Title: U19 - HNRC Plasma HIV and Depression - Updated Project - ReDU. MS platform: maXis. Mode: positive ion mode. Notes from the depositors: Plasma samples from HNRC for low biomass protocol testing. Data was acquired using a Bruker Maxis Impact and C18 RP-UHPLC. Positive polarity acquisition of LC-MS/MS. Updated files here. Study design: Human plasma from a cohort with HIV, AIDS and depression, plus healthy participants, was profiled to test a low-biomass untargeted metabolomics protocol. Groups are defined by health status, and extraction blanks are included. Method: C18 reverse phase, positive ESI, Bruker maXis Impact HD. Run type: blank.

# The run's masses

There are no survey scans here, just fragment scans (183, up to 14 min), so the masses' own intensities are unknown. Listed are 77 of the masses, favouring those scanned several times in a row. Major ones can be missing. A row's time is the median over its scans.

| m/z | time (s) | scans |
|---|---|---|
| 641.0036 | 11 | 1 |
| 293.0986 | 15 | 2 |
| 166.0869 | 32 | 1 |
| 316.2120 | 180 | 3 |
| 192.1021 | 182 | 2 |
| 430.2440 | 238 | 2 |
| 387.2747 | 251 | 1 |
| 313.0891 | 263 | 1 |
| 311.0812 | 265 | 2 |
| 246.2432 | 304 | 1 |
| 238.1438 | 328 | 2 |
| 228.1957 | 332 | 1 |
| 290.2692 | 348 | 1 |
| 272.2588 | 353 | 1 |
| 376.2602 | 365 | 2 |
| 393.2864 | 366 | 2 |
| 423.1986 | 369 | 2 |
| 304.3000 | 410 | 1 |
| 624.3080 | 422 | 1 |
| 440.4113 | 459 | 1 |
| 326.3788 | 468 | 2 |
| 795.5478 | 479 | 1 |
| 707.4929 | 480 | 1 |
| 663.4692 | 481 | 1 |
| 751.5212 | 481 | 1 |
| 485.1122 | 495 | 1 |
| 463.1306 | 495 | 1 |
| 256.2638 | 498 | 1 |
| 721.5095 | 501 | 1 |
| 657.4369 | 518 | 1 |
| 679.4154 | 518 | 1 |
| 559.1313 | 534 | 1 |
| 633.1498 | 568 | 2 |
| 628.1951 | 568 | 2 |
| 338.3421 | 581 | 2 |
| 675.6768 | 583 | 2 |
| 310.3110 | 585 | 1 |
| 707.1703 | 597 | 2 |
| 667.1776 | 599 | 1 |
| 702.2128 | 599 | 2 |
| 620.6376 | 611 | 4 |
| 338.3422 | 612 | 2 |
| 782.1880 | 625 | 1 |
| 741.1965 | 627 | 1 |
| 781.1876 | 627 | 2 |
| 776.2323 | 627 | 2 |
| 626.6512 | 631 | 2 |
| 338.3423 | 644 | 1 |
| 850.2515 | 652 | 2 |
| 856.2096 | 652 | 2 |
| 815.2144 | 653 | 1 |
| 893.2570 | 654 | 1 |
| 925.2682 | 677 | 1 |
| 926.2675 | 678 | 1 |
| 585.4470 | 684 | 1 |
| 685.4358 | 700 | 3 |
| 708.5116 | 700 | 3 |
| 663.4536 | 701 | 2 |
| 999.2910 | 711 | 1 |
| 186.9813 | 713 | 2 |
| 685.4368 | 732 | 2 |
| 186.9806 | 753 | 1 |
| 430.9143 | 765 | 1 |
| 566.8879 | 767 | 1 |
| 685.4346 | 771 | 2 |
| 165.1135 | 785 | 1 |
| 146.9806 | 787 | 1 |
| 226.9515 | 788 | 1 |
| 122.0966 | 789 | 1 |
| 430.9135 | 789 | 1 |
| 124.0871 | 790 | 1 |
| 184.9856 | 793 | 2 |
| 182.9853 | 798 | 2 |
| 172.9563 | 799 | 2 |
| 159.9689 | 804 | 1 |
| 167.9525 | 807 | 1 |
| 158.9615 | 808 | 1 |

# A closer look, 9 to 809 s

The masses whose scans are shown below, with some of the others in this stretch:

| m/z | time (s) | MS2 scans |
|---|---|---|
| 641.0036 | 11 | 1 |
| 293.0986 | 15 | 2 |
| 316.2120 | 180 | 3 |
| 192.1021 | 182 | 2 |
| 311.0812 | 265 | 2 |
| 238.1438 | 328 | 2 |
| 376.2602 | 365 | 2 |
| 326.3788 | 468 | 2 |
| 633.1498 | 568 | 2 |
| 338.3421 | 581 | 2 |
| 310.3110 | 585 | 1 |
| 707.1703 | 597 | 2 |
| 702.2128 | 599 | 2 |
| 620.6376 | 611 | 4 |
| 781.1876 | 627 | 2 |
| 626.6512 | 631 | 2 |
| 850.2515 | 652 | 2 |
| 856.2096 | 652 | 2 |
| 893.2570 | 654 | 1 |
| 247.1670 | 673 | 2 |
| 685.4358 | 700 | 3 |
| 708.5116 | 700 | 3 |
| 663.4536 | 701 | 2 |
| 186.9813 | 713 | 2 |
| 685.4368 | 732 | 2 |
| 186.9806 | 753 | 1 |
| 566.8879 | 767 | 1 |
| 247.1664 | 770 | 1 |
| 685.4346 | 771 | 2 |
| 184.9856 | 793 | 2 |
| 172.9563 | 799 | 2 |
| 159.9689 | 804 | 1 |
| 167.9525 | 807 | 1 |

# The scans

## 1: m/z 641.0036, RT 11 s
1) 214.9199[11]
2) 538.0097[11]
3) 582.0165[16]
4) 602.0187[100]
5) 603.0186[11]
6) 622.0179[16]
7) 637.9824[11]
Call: Likely inorganic or metal-containing ion. A better scan would help confirm this.

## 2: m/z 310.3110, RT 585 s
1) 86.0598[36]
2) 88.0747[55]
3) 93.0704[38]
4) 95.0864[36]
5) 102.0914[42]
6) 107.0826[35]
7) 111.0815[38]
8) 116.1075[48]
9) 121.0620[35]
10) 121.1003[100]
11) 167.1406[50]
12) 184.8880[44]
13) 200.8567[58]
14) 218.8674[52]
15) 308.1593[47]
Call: Best ion formula, uncertain: C20H40NO+.
Ranked candidates for C20H41NO2 [M+H-H2O]+: N,N-Dimethylsphingosine, CCCCCCCCCCCCCC=CC(O)C(CO)N(C)C (18%); not listed (82%)

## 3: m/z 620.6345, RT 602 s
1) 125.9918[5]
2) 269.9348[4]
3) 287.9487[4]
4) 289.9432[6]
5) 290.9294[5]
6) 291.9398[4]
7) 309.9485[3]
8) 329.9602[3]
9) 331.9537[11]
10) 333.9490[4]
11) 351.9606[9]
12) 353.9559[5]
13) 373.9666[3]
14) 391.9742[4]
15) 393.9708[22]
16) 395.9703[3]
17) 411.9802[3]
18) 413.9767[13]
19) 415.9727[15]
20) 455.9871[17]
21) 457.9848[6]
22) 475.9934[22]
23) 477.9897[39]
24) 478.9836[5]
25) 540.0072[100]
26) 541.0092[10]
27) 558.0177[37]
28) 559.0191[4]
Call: Likely inorganic or metal-containing ion.

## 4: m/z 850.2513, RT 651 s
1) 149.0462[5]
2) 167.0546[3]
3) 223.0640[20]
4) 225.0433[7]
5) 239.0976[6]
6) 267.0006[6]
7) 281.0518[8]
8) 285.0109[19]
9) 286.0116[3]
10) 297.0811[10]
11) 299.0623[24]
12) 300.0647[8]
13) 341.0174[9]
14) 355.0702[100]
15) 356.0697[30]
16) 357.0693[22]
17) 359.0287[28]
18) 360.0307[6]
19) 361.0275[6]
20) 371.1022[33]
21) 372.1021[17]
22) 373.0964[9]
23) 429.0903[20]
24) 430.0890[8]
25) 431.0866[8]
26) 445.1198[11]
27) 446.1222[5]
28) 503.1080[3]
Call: Likely siloxane background ion.

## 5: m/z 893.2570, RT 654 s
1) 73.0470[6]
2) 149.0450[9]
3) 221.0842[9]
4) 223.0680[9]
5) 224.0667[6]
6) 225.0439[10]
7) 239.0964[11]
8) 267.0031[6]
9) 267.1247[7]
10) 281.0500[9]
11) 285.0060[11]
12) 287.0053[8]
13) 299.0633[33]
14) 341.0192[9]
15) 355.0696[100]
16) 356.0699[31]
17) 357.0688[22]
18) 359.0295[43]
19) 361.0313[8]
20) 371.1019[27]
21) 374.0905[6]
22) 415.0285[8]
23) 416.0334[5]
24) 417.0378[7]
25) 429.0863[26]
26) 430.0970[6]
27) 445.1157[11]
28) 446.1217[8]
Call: Likely siloxane background ion.

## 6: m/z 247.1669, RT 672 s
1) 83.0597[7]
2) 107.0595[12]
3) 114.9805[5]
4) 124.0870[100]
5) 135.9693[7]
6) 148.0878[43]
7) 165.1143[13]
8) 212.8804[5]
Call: Best ion formula, uncertain: C12H19N6+.

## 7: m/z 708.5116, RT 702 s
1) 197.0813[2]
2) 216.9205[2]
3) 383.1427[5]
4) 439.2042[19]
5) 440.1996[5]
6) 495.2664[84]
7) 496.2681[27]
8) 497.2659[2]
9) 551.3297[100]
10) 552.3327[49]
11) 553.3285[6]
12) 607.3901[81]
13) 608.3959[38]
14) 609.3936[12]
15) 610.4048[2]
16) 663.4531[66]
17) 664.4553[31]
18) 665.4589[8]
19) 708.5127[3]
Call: Losses from the precursor: C2H7N to 663.4531. Formula candidates: C37H76NO7P2+ 0.13. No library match.

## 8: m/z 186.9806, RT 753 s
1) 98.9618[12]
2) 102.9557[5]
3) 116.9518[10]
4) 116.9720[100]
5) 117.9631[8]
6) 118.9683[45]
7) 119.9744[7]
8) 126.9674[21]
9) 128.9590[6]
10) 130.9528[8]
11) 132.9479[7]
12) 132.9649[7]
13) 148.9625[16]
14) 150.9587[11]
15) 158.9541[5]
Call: Likely inorganic or metal-containing ion.

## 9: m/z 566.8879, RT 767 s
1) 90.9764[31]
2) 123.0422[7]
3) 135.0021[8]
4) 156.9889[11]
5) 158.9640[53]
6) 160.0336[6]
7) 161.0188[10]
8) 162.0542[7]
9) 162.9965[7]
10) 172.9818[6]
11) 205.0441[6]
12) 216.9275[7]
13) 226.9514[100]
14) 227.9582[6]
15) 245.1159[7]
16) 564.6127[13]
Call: Likely salt cluster ion.

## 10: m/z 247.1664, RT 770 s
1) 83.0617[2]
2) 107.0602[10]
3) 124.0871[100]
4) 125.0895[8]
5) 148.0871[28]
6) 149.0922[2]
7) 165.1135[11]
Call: Best ion formula, uncertain: C12H19N6+.

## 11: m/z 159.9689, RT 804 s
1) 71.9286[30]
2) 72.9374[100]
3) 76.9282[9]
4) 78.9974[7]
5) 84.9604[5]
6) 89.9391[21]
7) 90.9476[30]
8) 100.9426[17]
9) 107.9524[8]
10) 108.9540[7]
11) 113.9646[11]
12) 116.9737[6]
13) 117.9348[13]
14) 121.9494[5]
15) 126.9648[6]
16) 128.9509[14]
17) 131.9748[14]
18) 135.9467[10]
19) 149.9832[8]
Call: Likely inorganic or metal-containing ion.

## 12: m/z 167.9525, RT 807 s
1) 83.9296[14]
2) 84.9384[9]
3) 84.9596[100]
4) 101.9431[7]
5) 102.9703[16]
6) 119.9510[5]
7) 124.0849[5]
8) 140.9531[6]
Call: Likely inorganic or metal-containing ion.

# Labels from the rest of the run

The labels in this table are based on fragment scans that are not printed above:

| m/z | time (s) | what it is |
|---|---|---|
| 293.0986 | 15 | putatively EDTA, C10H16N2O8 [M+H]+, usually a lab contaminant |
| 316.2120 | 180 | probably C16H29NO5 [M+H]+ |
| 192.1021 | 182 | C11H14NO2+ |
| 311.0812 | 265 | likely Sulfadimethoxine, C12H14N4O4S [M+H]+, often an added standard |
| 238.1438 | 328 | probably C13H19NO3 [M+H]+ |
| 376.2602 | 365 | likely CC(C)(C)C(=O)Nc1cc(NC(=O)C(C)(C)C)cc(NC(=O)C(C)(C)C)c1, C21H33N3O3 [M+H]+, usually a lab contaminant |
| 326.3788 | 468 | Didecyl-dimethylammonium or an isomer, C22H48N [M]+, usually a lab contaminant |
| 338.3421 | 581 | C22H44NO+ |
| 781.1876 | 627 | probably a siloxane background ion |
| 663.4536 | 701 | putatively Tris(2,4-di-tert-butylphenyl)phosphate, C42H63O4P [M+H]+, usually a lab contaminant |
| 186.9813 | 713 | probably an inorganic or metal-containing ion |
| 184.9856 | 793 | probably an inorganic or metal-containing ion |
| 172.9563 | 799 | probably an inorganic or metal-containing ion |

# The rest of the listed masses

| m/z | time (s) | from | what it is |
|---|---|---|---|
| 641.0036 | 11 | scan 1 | probably an inorganic or metal-containing ion |
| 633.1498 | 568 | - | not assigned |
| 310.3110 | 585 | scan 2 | tentatively C20H40NO+ |
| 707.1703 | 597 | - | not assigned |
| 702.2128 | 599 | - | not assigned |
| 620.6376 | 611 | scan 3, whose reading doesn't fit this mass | not assigned |
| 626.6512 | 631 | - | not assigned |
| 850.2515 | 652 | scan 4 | probably a siloxane background ion |
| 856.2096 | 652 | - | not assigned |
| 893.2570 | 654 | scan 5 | probably a siloxane background ion |
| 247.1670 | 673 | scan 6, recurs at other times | tentatively C12H19N6+ (perhaps background, or a peak's tail) |
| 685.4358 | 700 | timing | probably [M+Na]+ of the molecule that gives 663.4536 (putatively Tris(2,4-di-tert-butylphenyl)phosphate), usually a lab contaminant |
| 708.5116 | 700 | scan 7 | not assigned |
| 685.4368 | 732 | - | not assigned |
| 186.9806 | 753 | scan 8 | probably an inorganic or metal-containing ion |
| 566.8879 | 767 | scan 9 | probably a salt cluster ion |
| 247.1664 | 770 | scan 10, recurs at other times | tentatively C12H19N6+ (perhaps background, or a peak's tail) |
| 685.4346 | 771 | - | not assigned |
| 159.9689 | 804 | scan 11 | probably an inorganic or metal-containing ion |
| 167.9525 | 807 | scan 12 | probably an inorganic or metal-containing ion |

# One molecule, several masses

- At 701 s, 2 masses probably come from one molecule, putatively Tris(2,4-di-tert-butylphenyl)phosphate (C42H63O4P), usually a lab contaminant: 663.4536 [M+H]+ and 685.4358 [M+Na]+.